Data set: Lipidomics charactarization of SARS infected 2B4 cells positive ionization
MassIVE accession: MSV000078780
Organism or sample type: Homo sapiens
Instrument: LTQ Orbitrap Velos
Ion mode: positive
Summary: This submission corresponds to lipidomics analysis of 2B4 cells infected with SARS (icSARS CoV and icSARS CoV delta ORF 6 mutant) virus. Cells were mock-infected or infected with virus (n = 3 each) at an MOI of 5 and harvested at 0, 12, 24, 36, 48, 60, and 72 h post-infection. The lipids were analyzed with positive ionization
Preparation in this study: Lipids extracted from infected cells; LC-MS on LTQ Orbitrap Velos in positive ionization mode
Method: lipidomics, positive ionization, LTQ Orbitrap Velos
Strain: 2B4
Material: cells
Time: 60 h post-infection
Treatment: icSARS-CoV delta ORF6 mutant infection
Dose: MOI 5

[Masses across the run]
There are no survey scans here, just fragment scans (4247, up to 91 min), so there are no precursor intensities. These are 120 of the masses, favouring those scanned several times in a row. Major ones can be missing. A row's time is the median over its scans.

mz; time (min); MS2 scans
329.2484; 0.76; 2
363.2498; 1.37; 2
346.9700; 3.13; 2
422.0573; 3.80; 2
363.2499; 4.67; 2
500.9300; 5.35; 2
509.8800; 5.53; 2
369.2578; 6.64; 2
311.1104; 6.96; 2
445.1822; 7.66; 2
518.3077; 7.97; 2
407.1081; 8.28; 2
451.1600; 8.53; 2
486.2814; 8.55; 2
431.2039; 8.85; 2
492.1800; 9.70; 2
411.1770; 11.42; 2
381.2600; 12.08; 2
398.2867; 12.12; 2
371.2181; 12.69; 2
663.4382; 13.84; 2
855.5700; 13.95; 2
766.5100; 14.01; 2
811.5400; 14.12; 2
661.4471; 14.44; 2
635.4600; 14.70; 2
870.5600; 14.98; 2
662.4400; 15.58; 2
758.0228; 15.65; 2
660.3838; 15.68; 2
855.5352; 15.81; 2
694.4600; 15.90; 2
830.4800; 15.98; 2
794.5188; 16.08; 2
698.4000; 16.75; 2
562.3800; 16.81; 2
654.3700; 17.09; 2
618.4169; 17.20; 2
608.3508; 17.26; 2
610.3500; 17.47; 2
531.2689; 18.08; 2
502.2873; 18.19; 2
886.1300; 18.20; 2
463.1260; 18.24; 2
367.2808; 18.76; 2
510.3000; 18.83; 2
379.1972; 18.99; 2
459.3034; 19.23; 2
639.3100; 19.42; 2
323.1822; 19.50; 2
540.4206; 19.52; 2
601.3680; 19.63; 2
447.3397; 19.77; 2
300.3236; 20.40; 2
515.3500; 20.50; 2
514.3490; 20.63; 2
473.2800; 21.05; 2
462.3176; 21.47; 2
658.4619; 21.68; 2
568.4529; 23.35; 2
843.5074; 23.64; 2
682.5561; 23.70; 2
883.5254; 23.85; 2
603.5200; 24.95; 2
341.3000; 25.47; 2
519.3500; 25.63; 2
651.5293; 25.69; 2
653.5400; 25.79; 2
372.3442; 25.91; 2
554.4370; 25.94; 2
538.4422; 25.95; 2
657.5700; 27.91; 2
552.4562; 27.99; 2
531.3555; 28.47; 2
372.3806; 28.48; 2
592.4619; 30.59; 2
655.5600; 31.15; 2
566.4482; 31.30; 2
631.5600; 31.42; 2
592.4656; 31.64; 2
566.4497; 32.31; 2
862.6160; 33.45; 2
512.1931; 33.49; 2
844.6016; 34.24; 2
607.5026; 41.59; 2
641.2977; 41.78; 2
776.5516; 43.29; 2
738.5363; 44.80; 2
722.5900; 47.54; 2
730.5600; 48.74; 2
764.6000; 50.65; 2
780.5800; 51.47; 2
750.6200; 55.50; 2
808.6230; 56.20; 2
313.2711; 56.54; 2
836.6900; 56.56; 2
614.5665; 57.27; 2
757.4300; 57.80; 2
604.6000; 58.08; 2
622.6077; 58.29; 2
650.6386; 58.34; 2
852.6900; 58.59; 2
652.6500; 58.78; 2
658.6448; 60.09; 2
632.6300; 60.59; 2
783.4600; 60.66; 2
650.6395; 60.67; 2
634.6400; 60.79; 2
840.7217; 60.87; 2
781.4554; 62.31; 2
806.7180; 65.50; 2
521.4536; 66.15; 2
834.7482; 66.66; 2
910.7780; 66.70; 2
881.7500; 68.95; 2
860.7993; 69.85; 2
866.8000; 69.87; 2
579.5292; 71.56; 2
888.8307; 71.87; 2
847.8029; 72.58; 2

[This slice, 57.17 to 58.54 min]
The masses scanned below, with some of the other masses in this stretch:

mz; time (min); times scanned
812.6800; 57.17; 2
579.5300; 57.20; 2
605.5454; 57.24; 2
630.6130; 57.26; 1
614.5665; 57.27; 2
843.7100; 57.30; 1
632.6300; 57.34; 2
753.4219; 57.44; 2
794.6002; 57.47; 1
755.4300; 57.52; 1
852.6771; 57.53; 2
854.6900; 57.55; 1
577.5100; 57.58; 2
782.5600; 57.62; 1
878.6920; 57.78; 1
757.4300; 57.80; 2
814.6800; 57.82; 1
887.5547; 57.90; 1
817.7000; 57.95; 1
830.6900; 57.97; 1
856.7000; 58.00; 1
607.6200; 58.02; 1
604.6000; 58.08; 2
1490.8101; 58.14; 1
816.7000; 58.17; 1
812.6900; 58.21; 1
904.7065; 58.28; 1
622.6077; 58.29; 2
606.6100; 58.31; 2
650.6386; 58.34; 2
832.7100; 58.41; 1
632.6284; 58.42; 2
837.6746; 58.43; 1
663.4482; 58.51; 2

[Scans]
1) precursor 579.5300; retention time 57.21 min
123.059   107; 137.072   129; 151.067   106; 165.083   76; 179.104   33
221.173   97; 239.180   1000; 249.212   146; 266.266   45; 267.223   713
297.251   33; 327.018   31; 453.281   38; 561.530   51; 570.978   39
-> The ion is C37H71O4+. A better scan would help confirm this.

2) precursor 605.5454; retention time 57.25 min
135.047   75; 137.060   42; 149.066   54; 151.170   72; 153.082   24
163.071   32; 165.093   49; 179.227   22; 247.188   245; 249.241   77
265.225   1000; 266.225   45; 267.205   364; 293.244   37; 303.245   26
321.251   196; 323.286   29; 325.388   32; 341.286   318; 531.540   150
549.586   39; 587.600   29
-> The ion is C39H73O4+. A better scan would help confirm this.

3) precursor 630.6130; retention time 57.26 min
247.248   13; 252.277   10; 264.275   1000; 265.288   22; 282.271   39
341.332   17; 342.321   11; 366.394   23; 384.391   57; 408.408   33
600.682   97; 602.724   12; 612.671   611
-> Tentative composition C42H80NO2+. A better scan would help confirm this. Some main peaks are unassigned, so the spectrum may be mixed.

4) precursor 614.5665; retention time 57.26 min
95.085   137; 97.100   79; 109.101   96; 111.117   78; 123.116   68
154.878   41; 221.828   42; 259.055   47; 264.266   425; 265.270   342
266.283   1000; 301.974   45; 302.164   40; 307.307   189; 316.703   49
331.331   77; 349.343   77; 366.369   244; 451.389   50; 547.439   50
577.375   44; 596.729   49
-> Tentative composition C37H76NO5+. A better scan would help confirm this.
Peaks: 366.369 C24H48NO+ | 266.283 C18H36N+ | 264.266 C18H34N+ | 123.116 C9H15+ | 111.117 C8H15+ | 109.101 C8H13+ | 97.100 C7H13+ | 95.085 C7H11+

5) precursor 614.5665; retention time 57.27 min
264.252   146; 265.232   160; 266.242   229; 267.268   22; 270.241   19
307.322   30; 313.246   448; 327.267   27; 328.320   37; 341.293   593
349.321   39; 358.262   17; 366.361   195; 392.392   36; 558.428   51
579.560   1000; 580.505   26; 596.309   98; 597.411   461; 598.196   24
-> The ion is C37H76NO5+.

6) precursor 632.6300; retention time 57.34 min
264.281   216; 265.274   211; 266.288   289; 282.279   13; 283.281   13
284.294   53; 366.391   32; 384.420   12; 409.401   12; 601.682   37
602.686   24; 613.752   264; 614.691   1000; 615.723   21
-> The ion is C42H82NO2+. A better scan would help confirm this. Some main peaks are unassigned, so the spectrum may be mixed.

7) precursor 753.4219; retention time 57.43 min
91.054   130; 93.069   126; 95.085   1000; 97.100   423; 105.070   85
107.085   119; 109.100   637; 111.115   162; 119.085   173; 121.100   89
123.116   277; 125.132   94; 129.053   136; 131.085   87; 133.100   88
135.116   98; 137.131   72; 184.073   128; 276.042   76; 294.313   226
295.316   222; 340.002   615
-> Low-mass fragments fit 137.131 C10H17+, 135.116 C10H15+, 133.100 C10H13+, 131.085 C10H11+, 125.132 C9H17+, 123.116 C9H15+, 121.100 C9H13+, 119.085 C9H11+, 111.115 C8H15+, 109.100 C8H13+, 107.085 C8H11+, 105.070 C8H9+, 97.100 C7H13+, 95.085 C7H11+, 93.069 C7H9+, 91.054 C7H7+. No formula scored well. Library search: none.

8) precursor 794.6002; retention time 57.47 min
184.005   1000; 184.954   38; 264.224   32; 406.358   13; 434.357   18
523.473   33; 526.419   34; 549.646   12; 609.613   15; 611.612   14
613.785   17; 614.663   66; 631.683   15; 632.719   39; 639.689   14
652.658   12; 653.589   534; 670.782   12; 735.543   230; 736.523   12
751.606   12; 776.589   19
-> Tentative composition C46H85NO7P+. A better scan would help confirm this.

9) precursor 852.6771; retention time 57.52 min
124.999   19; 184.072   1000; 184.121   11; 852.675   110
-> Likely the lipid PC O-42:4 (C50H94NO7P, [M+H]+).
Peaks: 852.675 precursor | 184.072 C5H15NO4P+

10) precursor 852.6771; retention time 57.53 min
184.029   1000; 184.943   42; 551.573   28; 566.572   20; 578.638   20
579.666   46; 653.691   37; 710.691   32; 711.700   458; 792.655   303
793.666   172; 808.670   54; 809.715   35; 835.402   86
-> Likely the lipid PC O-42:4 (C50H94NO7P, [M+H]+). A better scan would help confirm this.
Peaks: 793.666 C48H92NO5P+• | 792.655 C48H91NO5P+ (loss of C2H4O2)

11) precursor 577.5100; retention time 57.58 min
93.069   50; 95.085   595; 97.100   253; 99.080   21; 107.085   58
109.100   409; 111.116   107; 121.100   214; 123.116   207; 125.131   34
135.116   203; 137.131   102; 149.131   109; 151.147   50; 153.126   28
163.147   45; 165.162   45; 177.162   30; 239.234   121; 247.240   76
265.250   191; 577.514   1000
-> Low-mass fragments fit 165.162 C12H21+, 163.147 C12H19+, 151.147 C11H19+, 149.131 C11H17+, 137.131 C10H17+, 135.116 C10H15+, 125.131 C9H17+, 123.116 C9H15+, 121.100 C9H13+, 111.116 C8H15+, 109.100 C8H13+, 107.085 C8H11+, 97.100 C7H13+, 95.085 C7H11+, 93.069 C7H9+. No formula scored well. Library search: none.

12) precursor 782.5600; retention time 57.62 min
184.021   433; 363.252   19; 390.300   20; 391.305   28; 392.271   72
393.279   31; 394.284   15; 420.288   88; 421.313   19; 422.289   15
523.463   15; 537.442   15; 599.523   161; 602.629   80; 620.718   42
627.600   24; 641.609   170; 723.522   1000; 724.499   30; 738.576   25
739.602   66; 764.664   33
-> Likely the lipid PC 34:1 (C42H82NO8P, [M+Na]+). A better scan would help confirm this.
Peaks: 723.522 C40H77NaO7P+ (loss of C2H5NO) | 420.288 C28H38NO2+ | 184.021 C5H7NNaO5+

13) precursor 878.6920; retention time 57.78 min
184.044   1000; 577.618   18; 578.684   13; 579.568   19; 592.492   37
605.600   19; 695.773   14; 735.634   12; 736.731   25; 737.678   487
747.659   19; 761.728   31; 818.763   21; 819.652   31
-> Tentative composition C52H97NO7P+. A better scan would help confirm this.

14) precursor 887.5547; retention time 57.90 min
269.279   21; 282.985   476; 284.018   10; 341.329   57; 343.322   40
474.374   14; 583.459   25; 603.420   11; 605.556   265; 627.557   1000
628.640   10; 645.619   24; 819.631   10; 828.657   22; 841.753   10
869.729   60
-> Likely the lipid PI 38:4 (C47H83O13P, [M+H]+). A better scan would help confirm this.

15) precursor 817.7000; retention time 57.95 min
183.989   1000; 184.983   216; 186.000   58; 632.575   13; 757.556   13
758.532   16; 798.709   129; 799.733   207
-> Tentative composition C47H96N2O6P+. The selected precursor is its M+2 isotope peak.

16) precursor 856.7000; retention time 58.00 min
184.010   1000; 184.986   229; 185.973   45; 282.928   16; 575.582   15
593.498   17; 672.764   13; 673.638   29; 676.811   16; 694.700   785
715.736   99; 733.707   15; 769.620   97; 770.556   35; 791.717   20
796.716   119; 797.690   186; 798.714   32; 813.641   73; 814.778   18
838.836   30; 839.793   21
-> Tentative composition C50H97NO7P+. The selected precursor is its M+2 isotope peak.

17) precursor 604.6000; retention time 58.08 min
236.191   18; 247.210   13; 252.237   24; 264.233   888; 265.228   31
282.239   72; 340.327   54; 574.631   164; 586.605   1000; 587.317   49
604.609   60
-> The ion is C40H78NO2+. A better scan would help confirm this. Some main peaks are unassigned, so the spectrum may be mixed.

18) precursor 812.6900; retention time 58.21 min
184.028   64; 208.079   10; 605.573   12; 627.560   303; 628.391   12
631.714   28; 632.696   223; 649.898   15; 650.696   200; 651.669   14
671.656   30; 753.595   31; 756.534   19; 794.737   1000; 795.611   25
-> The ion is C48H94NO8+. A better scan would help confirm this. Some main peaks are unassigned, so the spectrum may be mixed.

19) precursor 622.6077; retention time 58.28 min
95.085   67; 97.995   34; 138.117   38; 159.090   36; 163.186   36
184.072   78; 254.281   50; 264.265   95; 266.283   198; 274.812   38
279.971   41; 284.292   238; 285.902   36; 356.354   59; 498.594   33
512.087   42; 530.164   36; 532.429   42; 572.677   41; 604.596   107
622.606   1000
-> Losses from the precursor: H2O to 604.596. Candidate ion formulas, none certain: C40H80NO3+, score 0.85. If right, neutral C40H79NO3, [M+H]+. Under C40H80NO3+: fragments: 604.596 C40H78NO2+, 284.292 C18H38NO+, 266.283 C18H36N+, 95.085 C7H11+. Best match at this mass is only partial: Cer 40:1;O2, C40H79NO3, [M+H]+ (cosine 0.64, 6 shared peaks).

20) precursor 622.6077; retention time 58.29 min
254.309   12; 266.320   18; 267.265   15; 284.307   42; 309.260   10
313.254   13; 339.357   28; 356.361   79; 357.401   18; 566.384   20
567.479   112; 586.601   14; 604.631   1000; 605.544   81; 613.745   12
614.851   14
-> Tentative composition C40H80NO3+. Some main peaks are unassigned, so the spectrum may be mixed.

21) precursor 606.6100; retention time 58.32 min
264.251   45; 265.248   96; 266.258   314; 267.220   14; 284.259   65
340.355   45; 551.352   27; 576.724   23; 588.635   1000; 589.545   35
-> The ion is C40H80NO2+. A better scan would help confirm this. Some main peaks are unassigned, so the spectrum may be mixed.

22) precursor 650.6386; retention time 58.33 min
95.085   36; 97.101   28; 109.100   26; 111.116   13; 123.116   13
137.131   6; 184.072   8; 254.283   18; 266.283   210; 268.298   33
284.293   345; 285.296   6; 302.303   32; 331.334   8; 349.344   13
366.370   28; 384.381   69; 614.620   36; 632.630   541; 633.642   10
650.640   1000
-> Tentatively the lipid Cer 42:1;O2 (C42H83NO3, [M+H]+).
Peaks: 650.640 precursor | 632.630 C42H82NO2+ (loss of H2O) | 614.620 C42H80NO+ (loss of 2 H2O) | 384.381 C24H50NO2+ | 366.370 C24H48NO+ | 302.303 C18H40NO2+ | 284.293 C18H38NO+ | 268.298 C18H38N+ | 266.283 C18H36N+ | 109.100 C8H13+ | 97.101 C7H13+ | 95.085 C7H11+

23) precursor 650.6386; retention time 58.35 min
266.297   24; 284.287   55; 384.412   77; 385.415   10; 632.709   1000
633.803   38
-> Tentative composition C42H84NO3+. Some main peaks are unassigned, so the spectrum may be mixed.

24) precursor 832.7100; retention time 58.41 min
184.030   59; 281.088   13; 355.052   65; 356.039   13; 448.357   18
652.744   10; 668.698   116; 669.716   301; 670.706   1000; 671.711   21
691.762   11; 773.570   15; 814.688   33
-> Tentative composition C48H96NO9+. The selected precursor is its M+2 isotope peak.

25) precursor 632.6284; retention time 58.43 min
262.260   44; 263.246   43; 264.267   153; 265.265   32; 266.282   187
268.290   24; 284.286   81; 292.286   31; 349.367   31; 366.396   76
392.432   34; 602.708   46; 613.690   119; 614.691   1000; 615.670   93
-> The ion is C42H82NO2+. A better scan would help confirm this.

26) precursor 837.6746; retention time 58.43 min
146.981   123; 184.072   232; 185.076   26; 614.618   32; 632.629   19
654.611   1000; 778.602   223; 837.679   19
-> Likely the lipid SM 42:1;O2 (C47H95N2O6P, [M+Na]+).
Peaks: 837.679 precursor | 778.602 C44H86NNaO6P+ (loss of C3H9N) | 146.981 C2H5NaO4P+

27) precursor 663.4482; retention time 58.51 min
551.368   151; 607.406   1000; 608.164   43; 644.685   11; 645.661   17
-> The ion is C42H64O4P+. A better scan would help confirm this.

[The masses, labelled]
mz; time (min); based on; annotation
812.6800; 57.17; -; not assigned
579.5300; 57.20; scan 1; probably C37H71O4+
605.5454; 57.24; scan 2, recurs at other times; probably C39H73O4+ (perhaps background, or a peak's tail)
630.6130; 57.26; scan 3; tentatively C42H80NO2+ (the spectrum may be mixed)
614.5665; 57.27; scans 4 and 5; tentatively C37H76NO5+
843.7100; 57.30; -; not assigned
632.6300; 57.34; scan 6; probably C42H82NO2+ (the spectrum may be mixed)
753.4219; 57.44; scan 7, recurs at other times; not assigned (perhaps background, or a peak's tail)
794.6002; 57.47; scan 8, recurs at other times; tentatively C46H85NO7P+ (perhaps background, or a peak's tail)
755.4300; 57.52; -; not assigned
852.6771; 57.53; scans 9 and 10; likely PC O-42:4, C50H94NO7P [M+H]+
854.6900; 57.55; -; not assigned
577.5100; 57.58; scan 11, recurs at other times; not assigned (perhaps background, or a peak's tail)
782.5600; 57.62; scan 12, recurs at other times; likely PC 34:1, C42H82NO8P [M+Na]+ (perhaps background, or a peak's tail)
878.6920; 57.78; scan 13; tentatively C52H97NO7P+
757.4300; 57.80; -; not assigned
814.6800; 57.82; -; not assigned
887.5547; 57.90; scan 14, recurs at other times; likely PI 38:4, C47H83O13P [M+H]+ (perhaps background, or a peak's tail)
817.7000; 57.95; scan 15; perhaps an isotope peak of C47H96N2O6P+
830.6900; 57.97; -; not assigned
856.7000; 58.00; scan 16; perhaps an isotope peak of C50H97NO7P+
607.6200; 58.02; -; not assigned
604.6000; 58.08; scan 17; probably C40H78NO2+ (the spectrum may be mixed)
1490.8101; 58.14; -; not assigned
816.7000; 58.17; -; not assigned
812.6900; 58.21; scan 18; probably C48H94NO8+ (the spectrum may be mixed)
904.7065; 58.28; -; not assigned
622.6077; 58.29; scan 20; tentatively C40H80NO3+ (the spectrum may be mixed)
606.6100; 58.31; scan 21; probably C40H80NO2+ (the spectrum may be mixed)
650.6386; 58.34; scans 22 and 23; tentatively Cer 42:1;O2, C42H83NO3 [M+H]+
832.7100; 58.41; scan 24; perhaps an isotope peak of C48H96NO9+
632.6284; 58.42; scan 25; probably C42H82NO2+
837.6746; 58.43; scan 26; likely SM 42:1;O2, C47H95N2O6P [M+Na]+
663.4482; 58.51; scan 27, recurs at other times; probably C42H64O4P+ (perhaps background, or a peak's tail)